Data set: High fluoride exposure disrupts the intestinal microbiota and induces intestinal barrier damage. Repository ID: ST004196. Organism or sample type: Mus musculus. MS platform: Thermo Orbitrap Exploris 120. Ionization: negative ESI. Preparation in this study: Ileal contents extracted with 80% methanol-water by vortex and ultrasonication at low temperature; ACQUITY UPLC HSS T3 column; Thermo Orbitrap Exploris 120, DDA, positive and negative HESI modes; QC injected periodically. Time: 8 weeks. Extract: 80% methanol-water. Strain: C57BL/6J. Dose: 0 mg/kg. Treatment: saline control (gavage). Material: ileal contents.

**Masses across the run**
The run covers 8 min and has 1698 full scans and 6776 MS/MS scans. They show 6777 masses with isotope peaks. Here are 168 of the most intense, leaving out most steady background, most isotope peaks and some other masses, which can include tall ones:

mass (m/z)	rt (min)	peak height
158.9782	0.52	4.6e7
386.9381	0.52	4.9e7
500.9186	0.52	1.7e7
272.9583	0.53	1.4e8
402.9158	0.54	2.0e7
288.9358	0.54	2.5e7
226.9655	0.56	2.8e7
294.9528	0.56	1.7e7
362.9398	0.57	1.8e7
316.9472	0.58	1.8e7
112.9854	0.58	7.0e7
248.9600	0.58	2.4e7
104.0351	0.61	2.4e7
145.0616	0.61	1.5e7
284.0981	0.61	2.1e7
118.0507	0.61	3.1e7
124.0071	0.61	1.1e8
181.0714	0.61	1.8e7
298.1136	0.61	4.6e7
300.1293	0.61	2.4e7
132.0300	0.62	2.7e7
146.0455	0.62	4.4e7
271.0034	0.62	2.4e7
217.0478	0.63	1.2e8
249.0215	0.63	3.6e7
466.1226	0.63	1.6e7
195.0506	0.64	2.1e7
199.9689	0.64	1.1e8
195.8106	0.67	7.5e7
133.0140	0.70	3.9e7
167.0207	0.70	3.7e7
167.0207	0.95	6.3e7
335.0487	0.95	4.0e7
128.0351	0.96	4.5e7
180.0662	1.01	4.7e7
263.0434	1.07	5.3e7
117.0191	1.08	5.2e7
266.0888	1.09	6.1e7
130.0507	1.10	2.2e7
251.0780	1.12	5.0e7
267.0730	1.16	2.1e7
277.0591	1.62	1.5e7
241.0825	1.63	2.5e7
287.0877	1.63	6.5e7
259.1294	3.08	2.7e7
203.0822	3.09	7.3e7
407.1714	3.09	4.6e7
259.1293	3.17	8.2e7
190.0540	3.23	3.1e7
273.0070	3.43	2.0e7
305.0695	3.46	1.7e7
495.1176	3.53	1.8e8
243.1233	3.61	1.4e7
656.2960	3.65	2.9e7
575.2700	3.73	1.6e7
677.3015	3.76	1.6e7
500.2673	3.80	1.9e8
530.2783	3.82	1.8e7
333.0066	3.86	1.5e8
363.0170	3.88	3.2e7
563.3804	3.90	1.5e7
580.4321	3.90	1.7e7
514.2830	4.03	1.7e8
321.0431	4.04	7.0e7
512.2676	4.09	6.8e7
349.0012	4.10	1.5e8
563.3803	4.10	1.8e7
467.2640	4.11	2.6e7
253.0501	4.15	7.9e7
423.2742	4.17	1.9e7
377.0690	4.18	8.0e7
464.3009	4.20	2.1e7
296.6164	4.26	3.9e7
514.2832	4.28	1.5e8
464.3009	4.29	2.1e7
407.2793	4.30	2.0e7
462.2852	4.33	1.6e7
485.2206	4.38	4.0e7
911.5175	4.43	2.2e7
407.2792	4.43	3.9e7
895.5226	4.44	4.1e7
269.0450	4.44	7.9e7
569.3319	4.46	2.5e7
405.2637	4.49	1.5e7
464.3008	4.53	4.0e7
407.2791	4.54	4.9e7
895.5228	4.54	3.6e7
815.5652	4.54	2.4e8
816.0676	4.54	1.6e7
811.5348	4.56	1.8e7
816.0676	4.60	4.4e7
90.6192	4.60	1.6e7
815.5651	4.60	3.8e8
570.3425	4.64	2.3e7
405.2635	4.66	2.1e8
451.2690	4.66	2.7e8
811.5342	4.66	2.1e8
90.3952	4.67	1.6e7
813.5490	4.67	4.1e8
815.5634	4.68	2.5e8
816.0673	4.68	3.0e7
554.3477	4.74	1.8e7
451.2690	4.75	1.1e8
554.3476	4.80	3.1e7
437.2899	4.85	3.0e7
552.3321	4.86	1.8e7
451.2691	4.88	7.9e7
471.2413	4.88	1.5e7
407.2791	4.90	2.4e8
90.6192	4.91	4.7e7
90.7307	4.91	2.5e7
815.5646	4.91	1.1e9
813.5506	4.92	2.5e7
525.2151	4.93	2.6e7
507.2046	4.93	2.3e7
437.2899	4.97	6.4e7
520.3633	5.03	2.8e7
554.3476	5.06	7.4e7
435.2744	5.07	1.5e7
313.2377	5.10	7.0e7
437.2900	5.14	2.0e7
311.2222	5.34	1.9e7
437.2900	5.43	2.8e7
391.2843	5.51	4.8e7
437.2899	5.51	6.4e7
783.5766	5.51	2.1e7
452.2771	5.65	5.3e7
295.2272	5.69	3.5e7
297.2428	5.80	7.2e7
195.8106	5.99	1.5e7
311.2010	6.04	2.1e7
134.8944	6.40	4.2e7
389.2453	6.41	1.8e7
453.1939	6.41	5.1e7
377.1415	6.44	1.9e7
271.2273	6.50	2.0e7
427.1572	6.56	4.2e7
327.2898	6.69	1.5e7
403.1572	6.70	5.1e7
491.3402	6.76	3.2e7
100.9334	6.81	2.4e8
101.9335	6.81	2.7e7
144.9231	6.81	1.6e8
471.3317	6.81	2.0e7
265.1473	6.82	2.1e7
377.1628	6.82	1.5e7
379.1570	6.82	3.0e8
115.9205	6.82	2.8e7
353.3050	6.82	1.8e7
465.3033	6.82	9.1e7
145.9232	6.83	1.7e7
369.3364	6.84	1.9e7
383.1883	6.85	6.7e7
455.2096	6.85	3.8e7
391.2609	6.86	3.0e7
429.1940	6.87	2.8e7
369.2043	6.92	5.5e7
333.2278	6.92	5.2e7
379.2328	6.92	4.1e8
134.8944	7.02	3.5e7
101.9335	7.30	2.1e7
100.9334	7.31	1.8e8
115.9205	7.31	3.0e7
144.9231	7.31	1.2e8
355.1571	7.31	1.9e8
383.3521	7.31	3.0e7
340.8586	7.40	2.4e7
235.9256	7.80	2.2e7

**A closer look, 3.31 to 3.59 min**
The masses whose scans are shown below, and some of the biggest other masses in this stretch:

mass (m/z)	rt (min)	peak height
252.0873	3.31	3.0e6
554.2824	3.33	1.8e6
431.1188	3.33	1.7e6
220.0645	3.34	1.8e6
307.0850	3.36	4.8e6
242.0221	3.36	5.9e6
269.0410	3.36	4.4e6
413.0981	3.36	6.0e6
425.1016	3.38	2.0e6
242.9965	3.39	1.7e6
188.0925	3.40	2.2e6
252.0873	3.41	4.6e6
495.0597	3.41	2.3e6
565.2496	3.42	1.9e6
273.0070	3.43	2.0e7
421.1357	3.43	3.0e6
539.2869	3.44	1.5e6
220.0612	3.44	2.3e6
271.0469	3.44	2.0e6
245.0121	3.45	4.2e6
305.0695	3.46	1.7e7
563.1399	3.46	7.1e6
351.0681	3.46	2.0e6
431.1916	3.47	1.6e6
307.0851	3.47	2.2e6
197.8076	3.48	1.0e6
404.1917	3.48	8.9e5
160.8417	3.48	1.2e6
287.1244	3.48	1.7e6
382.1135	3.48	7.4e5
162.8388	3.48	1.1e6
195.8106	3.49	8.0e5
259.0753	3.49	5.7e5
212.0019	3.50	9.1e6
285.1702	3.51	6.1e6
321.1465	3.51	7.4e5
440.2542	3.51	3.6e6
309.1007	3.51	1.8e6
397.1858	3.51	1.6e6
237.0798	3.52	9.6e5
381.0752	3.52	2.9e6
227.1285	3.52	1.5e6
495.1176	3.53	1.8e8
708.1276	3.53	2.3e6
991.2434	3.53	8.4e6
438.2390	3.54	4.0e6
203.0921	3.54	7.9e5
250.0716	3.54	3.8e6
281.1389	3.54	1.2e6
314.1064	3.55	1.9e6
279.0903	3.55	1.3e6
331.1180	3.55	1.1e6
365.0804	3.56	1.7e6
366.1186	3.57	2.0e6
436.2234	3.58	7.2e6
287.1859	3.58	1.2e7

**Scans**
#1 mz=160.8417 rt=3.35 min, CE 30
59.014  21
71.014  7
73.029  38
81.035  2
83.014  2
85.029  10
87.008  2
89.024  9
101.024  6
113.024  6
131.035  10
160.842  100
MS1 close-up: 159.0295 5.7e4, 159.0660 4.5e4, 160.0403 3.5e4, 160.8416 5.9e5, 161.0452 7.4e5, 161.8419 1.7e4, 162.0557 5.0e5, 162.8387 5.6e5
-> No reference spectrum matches. Formula: undetermined. The spectrum may be mixed.

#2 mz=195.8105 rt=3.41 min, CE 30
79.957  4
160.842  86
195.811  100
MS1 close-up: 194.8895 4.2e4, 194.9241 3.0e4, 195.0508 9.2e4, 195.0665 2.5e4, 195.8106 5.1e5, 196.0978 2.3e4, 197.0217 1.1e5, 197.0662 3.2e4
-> Reads as inorganic or metal-containing ion.

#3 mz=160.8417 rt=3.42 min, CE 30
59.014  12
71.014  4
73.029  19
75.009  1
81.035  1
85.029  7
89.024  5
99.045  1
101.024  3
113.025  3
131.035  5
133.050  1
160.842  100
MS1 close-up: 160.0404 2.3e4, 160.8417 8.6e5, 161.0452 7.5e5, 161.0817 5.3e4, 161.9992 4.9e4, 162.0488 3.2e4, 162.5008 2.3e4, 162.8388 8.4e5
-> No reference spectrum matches. Formula: undetermined.

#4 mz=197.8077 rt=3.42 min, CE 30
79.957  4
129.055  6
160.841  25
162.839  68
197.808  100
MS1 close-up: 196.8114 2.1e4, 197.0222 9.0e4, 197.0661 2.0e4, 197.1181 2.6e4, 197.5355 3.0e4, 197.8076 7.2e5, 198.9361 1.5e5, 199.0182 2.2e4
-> Reads as inorganic or metal-containing ion. A better scan would help confirm this.

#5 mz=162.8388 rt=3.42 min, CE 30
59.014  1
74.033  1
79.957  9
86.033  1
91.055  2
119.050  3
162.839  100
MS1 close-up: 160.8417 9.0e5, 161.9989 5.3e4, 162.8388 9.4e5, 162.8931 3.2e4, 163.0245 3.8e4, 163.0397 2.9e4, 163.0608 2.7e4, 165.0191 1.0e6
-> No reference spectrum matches. Formula: undetermined.

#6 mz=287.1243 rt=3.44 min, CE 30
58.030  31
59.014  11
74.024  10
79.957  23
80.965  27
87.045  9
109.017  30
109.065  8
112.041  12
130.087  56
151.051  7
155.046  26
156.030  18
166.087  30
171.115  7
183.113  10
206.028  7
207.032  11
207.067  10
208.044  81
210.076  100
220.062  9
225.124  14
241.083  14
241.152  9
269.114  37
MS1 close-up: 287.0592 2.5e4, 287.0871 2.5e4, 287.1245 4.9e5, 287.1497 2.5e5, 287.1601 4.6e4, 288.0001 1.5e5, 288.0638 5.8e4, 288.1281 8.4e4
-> The ion is C12H19N2O6-. Likely class: Carboxylic acids and derivatives.
Peaks:
  269.114 C12H17N2O5- (loss of H2O)
  241.083 C10H13N2O5- (loss of C2H6O)
  225.124 C11H17N2O3- (loss of CH2O3)
  220.062 C11H10NO4-
  210.076 C10H12NO4- (loss of C2H7NO2)
  183.113 C9H15N2O2-
  166.087 C9H12NO2-
  156.030 C6H6NO4-
  155.046 C6H7N2O3-
  151.051 C7H7N2O2-
  130.087 C6H12NO2-
  112.041 C5H6NO2-
  109.065 C7H9O-
  109.017 C5H3NO2-•
  87.045 C4H7O2-
  74.024 C2H4NO2-
  59.014 C2H3O2-
  58.030 C2H4NO-

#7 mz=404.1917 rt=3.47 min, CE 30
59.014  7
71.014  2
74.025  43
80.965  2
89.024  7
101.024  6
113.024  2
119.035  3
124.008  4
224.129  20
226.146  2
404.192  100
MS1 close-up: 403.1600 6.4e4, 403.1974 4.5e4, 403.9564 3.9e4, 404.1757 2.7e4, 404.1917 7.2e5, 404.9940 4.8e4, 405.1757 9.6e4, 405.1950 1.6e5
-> Ion C18H30NO9-, likely [M-H]- of C18H31NO9; structure open.
Peaks:
  404.192 precursor
  224.129 C12H18NO3-
  119.035 C4H7O4-
  113.024 C5H5O3-
  101.024 C4H5O3-
  89.024 C3H5O3-
  74.025 C2H4NO2-
  71.014 C3H3O2-
  59.014 C2H3O2-

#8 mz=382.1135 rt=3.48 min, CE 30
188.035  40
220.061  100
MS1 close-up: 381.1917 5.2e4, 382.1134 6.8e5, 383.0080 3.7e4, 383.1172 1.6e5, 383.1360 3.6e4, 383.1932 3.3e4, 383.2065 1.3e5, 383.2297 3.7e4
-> Ion C17H20NO9-, likely [M-H]- of C17H21NO9; structure open.
Peaks:
  220.061 C11H10NO4-
  188.035 C10H6NO3-

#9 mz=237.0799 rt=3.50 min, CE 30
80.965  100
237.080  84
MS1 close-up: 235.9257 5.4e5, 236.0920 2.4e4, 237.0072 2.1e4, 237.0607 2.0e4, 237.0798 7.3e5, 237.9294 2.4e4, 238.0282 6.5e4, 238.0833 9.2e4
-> Ion C9H17O5S-, likely [M-H]- of C9H18O5S; structure open.
Ranked candidates for C9H18O5S [M-H]-:
  CCCCCCOC(=O)CCS(=O)(=O)O (in silico) 0.05
  1-hydroxy-3-oxononane-1-sulfonic acid, CCCCCCC(=O)CC(O)S(=O)(=O)O 0.04
  CCCCCCC(CC(=O)O)S(=O)(=O)O (in silico) 0.03
  not listed 0.88
Peaks:
  237.080 precursor
  80.965 HO3S-

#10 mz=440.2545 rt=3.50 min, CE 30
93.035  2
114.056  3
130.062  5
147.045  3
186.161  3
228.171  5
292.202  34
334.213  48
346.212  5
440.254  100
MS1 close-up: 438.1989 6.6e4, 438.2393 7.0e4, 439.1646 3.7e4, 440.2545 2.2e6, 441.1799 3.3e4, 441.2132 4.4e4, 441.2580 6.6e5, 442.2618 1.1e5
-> Formula only (level 4): C25H35N3O4, [M-H]-.
Peaks:
  440.254 precursor
  346.212 C19H28N3O3- (loss of C6H6O)
  334.213 C18H28N3O3-
  292.202 C16H26N3O2-
  228.171 C11H22N3O2-
  186.161 C9H20N3O-
  147.045 C9H7O2-
  130.062 C4H8N3O2-
  114.056 C5H8NO2-
  93.035 C6H5O-

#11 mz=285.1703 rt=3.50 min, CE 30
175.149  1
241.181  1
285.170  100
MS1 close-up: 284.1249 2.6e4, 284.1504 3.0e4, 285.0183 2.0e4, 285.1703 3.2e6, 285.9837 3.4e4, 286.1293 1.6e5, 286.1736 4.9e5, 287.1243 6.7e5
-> The ion is C15H25O5-. A better scan would help confirm this.
Peaks:
  285.170 precursor
  241.181 C14H25O3- (loss of CO2)
  175.149 C13H19-

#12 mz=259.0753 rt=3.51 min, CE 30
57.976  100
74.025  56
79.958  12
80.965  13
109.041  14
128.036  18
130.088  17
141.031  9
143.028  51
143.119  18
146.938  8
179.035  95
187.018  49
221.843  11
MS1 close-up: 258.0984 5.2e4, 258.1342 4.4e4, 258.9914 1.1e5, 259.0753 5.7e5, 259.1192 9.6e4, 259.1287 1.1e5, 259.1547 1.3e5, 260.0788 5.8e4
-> Best ion formula, uncertain: C10H15N2O4S-.
Peaks:
  187.018 C6H7N2O3S- (loss of C4H8O)
  179.035 C9H7O4-
  143.119 C7H15N2O-
  143.028 C5H7N2OS-
  141.031 C5H5N2O3-
  130.088 C6H12NO2-
  128.036 C5H6NO3-
  109.041 C5H5N2O-
  80.965 HO3S-
  74.025 C2H4NO2-
  57.976 CNS-

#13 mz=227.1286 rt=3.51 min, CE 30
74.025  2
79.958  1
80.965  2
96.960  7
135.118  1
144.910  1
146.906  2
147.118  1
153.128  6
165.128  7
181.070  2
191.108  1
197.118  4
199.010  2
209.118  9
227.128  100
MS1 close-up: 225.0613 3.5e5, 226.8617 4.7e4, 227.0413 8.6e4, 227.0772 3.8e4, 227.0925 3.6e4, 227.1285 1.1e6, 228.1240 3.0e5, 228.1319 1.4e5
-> Ion C12H19O4-, likely [M-H]- of C12H20O4; structure open.
Peaks:
  227.128 precursor
  209.118 C12H17O3- (loss of H2O)
  197.118 C11H17O3- (loss of CH2O)
  191.108 C12H15O2- (loss of 2 H2O)
  165.128 C11H17O- (loss of CH2O3)
  153.128 C10H17O- (loss of C2H2O3)
  147.118 C11H15- (loss of CH4O4)
  135.118 C10H15- (loss of C2H4O4)

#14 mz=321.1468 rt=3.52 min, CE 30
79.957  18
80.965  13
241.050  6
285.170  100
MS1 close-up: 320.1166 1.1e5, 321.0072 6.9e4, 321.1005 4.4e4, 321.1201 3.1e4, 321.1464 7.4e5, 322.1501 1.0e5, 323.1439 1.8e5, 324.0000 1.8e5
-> The ion is C15H26ClO5-. This ion alone may not settle the call.
Peaks:
  285.170 C15H25O5- (loss of HCl)

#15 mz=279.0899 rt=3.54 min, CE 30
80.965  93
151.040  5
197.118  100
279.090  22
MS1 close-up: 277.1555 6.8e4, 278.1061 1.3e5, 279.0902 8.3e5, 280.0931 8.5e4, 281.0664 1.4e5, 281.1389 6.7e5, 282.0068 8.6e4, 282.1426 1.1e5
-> The ion is C11H19O6S-.
Peaks:
  279.090 precursor
  197.118 C11H17O3- (loss of H2O3S)
  151.040 C8H7O3-
  80.965 HO3S-

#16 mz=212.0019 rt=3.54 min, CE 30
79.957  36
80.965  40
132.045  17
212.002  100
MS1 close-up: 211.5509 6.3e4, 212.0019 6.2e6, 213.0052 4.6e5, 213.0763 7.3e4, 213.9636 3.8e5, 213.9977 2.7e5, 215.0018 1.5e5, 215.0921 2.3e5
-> The ion is C8H6NO4S-. Likely class: Organic sulfuric acids and derivatives. May be an in-source fragment.
Peaks:
  212.002 precursor
  132.045 C8H6NO- (loss of SO3)
  80.965 HO3S-

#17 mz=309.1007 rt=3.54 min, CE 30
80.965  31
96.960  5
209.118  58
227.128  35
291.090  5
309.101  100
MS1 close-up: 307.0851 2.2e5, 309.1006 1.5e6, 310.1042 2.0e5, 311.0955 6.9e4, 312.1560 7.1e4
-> The ion is C12H21O7S-.
Peaks:
  309.101 precursor
  291.090 C12H19O6S- (loss of H2O)
  227.128 C12H19O4- (loss of H2O3S)
  209.118 C12H17O3-
  96.960 HO4S-
  80.965 HO3S-

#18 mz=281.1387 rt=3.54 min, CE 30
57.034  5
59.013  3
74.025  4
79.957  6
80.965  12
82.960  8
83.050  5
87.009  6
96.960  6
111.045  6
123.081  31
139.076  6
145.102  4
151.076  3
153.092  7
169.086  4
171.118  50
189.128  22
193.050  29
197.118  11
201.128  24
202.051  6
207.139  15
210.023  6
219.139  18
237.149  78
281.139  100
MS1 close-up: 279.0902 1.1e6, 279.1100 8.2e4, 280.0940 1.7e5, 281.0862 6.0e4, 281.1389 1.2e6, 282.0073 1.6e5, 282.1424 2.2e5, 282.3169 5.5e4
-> Ion C15H21O5-, likely [M-H]- of C15H22O5; structure open. Likely class: Prenol lipids.
Ranked candidates for C15H22O5 [M-H]-:
  CC(C=CC1(O)C2(C)COC1(C)CC(O)C2)=CC(=O)O 0.48
  not listed 0.52
Peaks:
  281.139 precursor
  237.149 C14H21O3- (loss of CO2)
  219.139 C14H19O2- (loss of CH2O3)
  207.139 C13H19O2- (loss of C2H2O3)
  201.128 C14H17O- (loss of CH4O4)
  197.118 C11H17O3- (loss of C4H4O2)
  193.050 C10H9O4- (loss of C5H12O)
  189.128 C13H17O- (loss of C2H4O4)
  171.118 C13H15-
  169.086 C9H13O3-
  153.092 C9H13O2-
  151.076 C9H11O2-
  145.102 C11H13-
  139.076 C8H11O2-
  123.081 C8H11O-
  111.045 C6H7O2-
  87.009 C3H3O3-
  83.050 C5H7O-
  59.013 C2H3O2-
  57.034 C3H5O-

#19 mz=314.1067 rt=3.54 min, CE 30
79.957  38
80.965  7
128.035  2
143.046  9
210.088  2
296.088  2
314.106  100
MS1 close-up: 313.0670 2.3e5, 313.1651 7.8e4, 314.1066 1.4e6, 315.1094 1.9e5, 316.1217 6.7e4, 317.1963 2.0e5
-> Best ion formula, uncertain: C14H20NO5S-.
Peaks:
  314.106 precursor
  128.035 C5H6NO3-
  80.965 HO3S-

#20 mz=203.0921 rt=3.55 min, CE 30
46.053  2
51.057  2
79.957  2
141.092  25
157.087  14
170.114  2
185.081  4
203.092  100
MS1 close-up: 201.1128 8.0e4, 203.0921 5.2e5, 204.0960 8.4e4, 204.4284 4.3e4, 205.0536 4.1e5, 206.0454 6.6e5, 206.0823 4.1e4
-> The ion is C9H15O5-.
Peaks:
  203.092 precursor
  185.081 C9H13O4- (loss of H2O)
  157.087 C8H13O3- (loss of CH2O2)
  141.092 C8H13O2- (loss of CH2O3)

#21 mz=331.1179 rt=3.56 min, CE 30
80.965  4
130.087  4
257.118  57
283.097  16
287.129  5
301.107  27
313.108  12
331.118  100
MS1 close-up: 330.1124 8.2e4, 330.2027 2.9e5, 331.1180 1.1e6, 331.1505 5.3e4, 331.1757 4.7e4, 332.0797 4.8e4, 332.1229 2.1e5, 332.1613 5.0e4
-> Ion C18H19O6-, likely [M-H]- of C18H20O6; structure open.
Peaks:
  331.118 precursor
  313.108 C18H17O5- (loss of H2O)
  301.107 C17H17O5- (loss of CH2O)
  287.129 C17H19O4- (loss of CO2)
  283.097 C17H15O4- (loss of CH4O2)
  257.118 C16H17O3- (loss of C2H2O3)

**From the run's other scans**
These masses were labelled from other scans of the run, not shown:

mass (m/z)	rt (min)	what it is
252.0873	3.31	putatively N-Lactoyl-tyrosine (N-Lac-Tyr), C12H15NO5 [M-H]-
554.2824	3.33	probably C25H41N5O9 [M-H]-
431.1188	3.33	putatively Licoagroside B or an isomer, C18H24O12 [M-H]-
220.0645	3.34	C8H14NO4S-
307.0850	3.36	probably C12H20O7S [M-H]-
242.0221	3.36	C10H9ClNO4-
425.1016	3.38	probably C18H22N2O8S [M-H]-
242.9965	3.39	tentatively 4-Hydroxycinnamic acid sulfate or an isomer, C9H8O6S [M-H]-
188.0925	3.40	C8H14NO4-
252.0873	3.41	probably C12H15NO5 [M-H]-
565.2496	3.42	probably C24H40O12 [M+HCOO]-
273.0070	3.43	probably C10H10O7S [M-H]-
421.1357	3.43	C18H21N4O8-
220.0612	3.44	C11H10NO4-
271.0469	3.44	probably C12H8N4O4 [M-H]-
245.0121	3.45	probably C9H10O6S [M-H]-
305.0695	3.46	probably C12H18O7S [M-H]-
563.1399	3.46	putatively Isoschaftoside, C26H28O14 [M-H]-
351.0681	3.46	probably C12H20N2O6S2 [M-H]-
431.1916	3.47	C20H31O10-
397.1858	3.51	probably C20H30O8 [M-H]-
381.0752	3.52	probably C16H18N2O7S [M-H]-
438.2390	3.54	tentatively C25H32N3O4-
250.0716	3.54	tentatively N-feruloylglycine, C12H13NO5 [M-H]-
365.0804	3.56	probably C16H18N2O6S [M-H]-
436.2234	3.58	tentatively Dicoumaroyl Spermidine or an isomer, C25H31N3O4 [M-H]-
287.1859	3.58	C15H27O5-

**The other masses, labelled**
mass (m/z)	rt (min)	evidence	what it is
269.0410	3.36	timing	probably [M+NO3]- of the molecule that gives 242.0221 (C10H9NO4)
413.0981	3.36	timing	probably [2M-H]- of the molecule that gives 242.0221 (C10H9NO4)
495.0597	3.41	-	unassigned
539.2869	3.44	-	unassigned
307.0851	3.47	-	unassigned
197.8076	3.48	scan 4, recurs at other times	probably an inorganic or metal-containing ion (perhaps background, or a peak's tail)
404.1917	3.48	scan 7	probably C18H31NO9 [M-H]-
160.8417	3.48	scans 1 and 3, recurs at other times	unassigned (perhaps background, or a peak's tail)
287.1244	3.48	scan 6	C12H19N2O6-
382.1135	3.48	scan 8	probably C17H21NO9 [M-H]-
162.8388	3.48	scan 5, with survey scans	probably an isotope peak of 160.8417
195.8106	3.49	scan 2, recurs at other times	probably an inorganic or metal-containing ion (perhaps background, or a peak's tail)
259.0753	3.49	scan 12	tentatively C10H15N2O4S-
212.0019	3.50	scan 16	C8H6NO4S-
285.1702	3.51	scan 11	probably C15H25O5-
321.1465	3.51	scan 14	probably C15H26ClO5-
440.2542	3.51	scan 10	probably C25H35N3O4 [M-H]-
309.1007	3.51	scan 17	C12H21O7S-
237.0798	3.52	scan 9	probably C9H18O5S [M-H]-
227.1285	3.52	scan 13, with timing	C12H19O4-, probably an in-source fragment of the molecule that gives 309.1007 (C12H21O7S-)
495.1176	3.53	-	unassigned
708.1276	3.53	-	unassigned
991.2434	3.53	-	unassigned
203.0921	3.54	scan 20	C9H15O5-
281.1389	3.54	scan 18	probably C15H22O5 [M-H]-
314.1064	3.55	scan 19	tentatively C14H20NO5S-
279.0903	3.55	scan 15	C11H19O6S-
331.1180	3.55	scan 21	probably C18H20O6 [M-H]-
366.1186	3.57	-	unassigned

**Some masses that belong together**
- At 3.36 min, 3 masses probably come from one molecule, C10H9NO4: 242.0221 [M+Cl]-, 269.0410 [M+NO3]- and 413.0981 [2M-H]-.